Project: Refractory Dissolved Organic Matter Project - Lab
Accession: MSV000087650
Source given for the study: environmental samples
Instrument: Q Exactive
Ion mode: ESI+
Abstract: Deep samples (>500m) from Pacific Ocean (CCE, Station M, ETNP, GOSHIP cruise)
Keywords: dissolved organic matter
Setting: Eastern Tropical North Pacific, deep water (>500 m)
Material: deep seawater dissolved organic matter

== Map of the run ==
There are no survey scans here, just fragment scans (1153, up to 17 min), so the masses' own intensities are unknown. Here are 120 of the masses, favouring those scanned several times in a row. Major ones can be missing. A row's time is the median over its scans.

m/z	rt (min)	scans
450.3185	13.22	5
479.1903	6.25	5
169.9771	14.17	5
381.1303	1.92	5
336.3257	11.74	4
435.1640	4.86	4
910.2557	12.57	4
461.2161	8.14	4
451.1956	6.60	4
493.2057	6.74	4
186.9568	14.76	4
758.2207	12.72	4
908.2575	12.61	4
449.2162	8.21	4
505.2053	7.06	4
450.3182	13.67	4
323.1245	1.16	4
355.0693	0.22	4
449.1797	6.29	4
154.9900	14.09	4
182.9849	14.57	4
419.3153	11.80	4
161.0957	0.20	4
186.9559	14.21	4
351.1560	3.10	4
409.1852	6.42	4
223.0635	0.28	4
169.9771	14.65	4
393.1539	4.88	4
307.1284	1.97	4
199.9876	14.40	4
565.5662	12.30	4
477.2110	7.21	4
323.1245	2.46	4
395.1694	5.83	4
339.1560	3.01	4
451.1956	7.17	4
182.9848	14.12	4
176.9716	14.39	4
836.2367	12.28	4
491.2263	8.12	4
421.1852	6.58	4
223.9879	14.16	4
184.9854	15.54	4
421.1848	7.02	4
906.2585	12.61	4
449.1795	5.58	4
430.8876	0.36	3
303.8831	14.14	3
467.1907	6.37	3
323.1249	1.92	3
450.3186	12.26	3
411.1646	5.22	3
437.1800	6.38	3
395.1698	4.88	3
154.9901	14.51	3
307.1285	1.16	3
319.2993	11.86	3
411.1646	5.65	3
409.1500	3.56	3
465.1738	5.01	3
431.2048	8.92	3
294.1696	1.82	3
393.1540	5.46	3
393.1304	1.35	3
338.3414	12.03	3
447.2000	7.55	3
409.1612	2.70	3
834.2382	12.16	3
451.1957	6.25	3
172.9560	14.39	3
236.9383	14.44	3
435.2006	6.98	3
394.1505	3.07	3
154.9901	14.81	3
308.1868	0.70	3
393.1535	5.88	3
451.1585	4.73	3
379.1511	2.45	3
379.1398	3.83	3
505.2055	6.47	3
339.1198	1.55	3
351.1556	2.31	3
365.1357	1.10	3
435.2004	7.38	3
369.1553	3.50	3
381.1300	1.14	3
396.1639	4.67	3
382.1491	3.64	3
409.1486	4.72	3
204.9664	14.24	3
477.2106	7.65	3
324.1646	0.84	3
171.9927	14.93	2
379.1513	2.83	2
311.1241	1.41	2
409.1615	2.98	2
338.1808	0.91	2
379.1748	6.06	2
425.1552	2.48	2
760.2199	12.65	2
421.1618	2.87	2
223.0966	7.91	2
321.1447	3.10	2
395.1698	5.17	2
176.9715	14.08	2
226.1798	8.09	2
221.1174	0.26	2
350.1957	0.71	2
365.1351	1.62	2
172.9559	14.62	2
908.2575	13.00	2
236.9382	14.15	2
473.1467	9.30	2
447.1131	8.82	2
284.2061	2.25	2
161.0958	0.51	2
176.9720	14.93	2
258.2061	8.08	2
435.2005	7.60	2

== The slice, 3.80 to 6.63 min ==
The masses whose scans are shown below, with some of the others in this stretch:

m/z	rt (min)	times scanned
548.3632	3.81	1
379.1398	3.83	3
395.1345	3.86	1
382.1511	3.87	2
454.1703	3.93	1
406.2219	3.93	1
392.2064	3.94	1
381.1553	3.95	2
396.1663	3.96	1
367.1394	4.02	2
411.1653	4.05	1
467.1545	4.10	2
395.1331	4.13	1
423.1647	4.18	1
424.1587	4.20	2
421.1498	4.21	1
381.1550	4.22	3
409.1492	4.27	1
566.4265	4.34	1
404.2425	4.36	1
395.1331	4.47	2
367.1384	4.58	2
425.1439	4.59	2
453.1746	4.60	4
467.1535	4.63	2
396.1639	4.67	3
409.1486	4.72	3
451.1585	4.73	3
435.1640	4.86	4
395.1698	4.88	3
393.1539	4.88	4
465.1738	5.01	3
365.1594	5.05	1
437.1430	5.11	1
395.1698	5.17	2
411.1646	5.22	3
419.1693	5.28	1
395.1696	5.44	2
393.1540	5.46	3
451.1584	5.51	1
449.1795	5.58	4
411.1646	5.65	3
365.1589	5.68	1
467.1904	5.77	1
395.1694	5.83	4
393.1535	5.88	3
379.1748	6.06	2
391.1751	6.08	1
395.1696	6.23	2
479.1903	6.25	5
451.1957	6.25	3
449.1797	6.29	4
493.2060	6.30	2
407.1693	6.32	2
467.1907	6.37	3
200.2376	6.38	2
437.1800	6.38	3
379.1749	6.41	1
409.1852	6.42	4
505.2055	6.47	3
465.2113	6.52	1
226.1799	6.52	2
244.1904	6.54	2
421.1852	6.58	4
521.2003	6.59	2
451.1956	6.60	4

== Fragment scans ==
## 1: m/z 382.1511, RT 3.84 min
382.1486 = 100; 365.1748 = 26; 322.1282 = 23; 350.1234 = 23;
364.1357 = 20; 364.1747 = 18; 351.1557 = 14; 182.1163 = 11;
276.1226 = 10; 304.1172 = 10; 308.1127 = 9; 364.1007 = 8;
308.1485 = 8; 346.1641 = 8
Mass differences fit CH4O to 350.1234, C2H4O2 to 322.1282.

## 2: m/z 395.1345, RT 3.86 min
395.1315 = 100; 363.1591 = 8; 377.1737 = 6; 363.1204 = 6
Ion formula probably C19H23O9+. This scan alone may not settle the call.

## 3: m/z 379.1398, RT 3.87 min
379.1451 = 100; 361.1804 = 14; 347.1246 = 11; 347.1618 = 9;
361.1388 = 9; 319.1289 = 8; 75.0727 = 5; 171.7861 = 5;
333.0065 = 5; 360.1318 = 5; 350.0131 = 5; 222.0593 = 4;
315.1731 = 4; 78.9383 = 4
Ion formula probably C19H23O8+. This scan alone may not settle the call.

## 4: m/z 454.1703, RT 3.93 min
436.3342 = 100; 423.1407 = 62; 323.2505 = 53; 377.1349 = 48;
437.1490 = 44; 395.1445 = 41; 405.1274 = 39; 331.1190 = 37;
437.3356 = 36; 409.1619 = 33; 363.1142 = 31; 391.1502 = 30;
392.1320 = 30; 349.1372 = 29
Ion formula probably C21H28NO10+. Another ion of the same compound would help confirm this.

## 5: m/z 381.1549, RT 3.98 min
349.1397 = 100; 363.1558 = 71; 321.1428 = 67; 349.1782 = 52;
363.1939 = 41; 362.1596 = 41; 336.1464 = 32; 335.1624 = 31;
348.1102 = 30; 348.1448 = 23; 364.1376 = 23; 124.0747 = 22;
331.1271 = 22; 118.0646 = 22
Ion formula probably C20H21N4O4+.

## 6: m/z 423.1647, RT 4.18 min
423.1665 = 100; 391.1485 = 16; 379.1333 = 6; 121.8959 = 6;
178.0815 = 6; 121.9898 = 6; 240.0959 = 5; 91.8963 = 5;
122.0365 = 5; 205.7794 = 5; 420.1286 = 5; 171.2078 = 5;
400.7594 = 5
The ion is C21H27O9+. This scan alone may not settle the call.

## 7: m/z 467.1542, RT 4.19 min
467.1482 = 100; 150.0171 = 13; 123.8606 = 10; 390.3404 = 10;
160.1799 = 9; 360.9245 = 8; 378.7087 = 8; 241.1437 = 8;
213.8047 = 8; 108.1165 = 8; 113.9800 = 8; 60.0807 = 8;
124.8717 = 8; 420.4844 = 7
Ion formula probably C22H27O11+. This scan alone may not settle the call.

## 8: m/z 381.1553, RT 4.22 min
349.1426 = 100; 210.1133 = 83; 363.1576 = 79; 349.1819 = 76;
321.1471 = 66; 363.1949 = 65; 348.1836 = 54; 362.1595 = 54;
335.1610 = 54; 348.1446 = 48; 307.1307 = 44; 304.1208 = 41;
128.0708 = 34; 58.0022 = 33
Ion formula probably C19H25O8+. This scan alone may not settle the call.

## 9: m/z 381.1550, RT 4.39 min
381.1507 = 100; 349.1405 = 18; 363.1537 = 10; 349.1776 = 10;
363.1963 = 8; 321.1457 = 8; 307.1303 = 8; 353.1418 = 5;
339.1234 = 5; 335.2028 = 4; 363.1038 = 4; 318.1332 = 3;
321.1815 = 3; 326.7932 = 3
The ion is C19H25O8+. This scan alone may not settle the call.

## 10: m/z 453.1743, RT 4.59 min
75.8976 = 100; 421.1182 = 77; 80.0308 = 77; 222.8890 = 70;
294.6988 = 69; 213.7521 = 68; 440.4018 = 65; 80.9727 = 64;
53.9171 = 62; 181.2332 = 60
Ion formula probably C22H29O10+. Another ion of the same compound would help confirm this.

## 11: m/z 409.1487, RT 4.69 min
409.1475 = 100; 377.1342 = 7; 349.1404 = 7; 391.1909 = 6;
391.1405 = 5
The ion is C20H25O9+. This scan alone may not settle the call.

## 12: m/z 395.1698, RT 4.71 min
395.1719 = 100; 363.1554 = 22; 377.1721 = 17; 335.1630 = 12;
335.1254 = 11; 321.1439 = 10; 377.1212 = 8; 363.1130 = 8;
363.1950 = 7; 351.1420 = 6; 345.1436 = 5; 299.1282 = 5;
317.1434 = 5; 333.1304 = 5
The ion is C20H27O8+. This scan alone may not settle the call.

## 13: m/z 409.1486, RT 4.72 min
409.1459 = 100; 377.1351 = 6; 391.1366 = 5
Ion formula probably C20H25O9+. This scan alone may not settle the call.

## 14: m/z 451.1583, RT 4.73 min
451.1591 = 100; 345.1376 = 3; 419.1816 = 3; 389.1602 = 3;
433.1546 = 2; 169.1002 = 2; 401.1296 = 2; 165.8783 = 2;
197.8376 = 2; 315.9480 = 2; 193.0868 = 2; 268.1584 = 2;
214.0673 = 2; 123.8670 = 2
The ion is C22H27O10+. This scan alone may not settle the call.

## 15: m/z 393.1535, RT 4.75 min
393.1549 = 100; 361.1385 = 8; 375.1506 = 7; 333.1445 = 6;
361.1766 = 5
The ion is C20H25O8+. This scan alone may not settle the call.

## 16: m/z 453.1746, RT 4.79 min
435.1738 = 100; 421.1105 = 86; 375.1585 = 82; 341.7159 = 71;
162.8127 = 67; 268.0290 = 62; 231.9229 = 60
Ion formula probably C22H29O10+. Another ion of the same compound would help confirm this.

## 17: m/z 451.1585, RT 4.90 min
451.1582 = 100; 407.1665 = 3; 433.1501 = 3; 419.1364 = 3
Ion formula probably C22H27O10+. This scan alone may not settle the call.

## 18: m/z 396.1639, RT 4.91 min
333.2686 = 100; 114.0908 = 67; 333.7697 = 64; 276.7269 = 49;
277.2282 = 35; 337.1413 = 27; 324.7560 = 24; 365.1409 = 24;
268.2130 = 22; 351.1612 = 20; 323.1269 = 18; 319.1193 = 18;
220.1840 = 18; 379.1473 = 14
Ion formula probably C19H26NO8+. This scan alone may not settle the call. Some main peaks are unassigned, so the spectrum may be mixed.

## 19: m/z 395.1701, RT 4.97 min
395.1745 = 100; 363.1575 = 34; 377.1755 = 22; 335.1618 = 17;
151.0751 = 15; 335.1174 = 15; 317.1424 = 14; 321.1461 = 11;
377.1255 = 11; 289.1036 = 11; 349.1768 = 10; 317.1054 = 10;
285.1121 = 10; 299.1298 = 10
Low-mass fragments fit 151.0751 C9H11O2+.

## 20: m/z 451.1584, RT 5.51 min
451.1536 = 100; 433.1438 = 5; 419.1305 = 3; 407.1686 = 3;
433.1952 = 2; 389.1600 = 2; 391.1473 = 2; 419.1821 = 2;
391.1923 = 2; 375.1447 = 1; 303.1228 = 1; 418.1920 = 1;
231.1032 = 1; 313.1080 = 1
Mass differences fit CH4O to 419.1305, CO2 to 407.1686.

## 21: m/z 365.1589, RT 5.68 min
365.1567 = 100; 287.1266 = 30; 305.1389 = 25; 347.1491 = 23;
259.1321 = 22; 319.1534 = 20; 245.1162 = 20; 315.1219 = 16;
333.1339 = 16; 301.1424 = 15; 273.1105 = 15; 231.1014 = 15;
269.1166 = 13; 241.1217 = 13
Likely formula C19H24O7 ([M+H]+, ion C19H25O7+).
Peaks: 365.1567 = precursor | 319.1534 = C18H23O5+ loss of CH2O2 | 315.1219 = C18H19O5+ | 301.1424 = C18H21O4+ loss of CH2O2 + H2O | 287.1266 = C17H19O4+ loss of C2H6O3 | 273.1105 = C16H17O4+ loss of C3H8O3 | 269.1166 = C17H17O3+ | 259.1321 = C16H19O3+ | 245.1162 = C15H17O3+ | 241.1217 = C16H17O2+ | 231.1014 = C14H15O3+

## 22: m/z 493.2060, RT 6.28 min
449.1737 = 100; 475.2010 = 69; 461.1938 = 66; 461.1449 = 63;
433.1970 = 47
Ion formula probably C25H33O10+. This scan alone may not settle the call.

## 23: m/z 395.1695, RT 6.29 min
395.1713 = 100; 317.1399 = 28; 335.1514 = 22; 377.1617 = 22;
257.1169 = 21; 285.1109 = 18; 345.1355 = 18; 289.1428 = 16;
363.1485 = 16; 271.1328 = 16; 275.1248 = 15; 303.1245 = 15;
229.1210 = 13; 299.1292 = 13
No confident match or formula.

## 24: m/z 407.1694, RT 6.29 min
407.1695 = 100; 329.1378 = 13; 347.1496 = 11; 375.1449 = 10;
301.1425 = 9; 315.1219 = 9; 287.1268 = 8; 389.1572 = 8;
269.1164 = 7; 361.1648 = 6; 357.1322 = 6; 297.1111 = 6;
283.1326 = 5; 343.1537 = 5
Likely formula C21H26O8 ([M+H]+, ion C21H27O8+).
Peaks: 407.1695 = precursor | 389.1572 = C21H25O7+ loss of H2O | 357.1322 = C20H21O6+ | 343.1537 = C20H23O5+ loss of CH2O2 + H2O | 329.1378 = C19H21O5+ loss of C2H6O3 | 315.1219 = C18H19O5+ loss of C3H8O3 | 301.1425 = C18H21O4+ | 297.1111 = C18H17O4+ | 287.1268 = C17H19O4+ | 283.1326 = C18H19O3+ | 269.1164 = C17H17O3+

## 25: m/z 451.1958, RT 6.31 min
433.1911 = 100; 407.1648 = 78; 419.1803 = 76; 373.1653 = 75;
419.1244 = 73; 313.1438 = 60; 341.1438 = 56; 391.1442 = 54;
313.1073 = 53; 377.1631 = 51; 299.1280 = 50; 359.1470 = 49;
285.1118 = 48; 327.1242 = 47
The ion is C23H31O9+. This scan alone may not settle the call.

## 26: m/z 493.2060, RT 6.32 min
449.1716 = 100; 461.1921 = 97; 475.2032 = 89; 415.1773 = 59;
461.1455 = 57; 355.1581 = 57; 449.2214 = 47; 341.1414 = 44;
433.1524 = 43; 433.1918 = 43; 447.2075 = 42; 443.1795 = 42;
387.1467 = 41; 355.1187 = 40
Ion formula probably C25H33O10+. This scan alone may not settle the call.

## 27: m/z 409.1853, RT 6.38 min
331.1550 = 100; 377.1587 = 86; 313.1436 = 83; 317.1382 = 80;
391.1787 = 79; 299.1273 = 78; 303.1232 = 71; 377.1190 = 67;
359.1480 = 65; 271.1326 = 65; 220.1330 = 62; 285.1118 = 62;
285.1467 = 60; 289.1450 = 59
Likely formula C21H28O8 ([M+H]+, ion C21H29O8+).

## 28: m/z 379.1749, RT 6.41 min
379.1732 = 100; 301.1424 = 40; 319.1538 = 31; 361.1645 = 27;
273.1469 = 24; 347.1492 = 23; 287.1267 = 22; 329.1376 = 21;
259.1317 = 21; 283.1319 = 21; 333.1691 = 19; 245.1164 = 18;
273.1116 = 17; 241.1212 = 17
Likely formula C20H26O7 ([M+H]+, ion C20H27O7+).
Peaks: 379.1732 = precursor | 361.1645 = C20H25O6+ loss of H2O | 333.1691 = C19H25O5+ loss of CH2O2 | 329.1376 = C19H21O5+ | 319.1538 = C18H23O5+ loss of C2H4O2 | 301.1424 = C18H21O4+ loss of C2H6O3 | 287.1267 = C17H19O4+ loss of C3H8O3 | 283.1319 = C18H19O3+ | 273.1469 = C17H21O3+ | 273.1116 = C16H17O4+ | 259.1317 = C16H19O3+ | 245.1164 = C15H17O3+ | 241.1212 = C16H17O2+

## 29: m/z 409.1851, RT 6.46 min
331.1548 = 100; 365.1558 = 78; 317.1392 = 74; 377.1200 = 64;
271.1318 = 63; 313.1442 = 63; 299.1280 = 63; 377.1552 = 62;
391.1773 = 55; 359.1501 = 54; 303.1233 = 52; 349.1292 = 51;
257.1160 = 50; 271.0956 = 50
Ion formula probably C21H29O8+. This scan alone may not settle the call.

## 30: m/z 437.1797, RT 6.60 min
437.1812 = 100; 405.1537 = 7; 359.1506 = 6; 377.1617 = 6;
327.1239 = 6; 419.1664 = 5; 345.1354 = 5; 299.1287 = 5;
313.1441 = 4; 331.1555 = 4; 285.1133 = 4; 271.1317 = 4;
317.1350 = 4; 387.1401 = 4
Ion formula probably C22H29O9+. Another ion of the same compound would help confirm this.

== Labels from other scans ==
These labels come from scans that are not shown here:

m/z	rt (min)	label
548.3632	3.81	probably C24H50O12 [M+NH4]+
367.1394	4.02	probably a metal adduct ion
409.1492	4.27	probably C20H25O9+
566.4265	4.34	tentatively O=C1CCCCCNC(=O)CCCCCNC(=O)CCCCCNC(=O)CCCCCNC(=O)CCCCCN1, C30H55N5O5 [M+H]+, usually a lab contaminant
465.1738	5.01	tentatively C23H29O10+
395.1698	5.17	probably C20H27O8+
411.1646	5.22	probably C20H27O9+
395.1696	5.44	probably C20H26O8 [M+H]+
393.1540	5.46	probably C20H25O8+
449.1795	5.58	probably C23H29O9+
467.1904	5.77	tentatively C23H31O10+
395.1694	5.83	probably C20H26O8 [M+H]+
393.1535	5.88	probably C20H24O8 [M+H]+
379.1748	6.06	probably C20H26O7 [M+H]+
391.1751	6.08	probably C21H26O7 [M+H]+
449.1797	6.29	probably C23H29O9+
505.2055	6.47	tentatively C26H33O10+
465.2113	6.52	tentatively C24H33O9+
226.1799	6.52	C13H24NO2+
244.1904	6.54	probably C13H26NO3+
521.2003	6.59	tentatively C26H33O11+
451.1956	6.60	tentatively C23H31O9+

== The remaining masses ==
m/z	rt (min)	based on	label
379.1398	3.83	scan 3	tentatively C19H23O8+
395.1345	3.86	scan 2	tentatively C19H23O9+
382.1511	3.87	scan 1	unknown
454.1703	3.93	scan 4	tentatively C21H28NO10+
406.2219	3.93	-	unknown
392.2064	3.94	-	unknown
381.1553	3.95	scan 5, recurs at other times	tentatively C20H21N4O4+ (perhaps background, or a peak's tail)
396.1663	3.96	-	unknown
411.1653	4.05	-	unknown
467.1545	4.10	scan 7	tentatively C22H27O11+
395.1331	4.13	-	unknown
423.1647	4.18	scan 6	probably C21H27O9+
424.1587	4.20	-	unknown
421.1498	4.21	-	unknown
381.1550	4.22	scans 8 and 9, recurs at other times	tentatively C19H25O8+ (perhaps background, or a peak's tail)
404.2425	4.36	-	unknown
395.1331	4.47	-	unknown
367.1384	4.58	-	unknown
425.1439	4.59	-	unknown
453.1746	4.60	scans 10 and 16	tentatively C22H29O10+
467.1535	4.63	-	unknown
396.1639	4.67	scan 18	tentatively C19H26NO8+ (the spectrum may be mixed)
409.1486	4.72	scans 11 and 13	probably C20H25O9+
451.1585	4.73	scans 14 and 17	probably C22H27O10+
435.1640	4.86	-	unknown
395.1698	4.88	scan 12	probably C20H27O8+
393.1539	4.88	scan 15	probably C20H25O8+
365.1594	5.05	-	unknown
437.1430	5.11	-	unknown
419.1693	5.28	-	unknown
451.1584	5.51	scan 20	unknown
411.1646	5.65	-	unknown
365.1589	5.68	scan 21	probably C19H24O7 [M+H]+
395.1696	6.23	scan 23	unknown
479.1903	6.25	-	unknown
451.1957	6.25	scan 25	probably C23H31O9+
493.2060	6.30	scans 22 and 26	tentatively C25H33O10+
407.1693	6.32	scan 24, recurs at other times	probably C21H26O8 [M+H]+ (perhaps background, or a peak's tail)
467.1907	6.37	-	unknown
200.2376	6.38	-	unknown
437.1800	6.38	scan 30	tentatively C22H29O9+
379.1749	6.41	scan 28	probably C20H26O7 [M+H]+
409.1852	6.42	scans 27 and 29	probably C21H28O8 [M+H]+
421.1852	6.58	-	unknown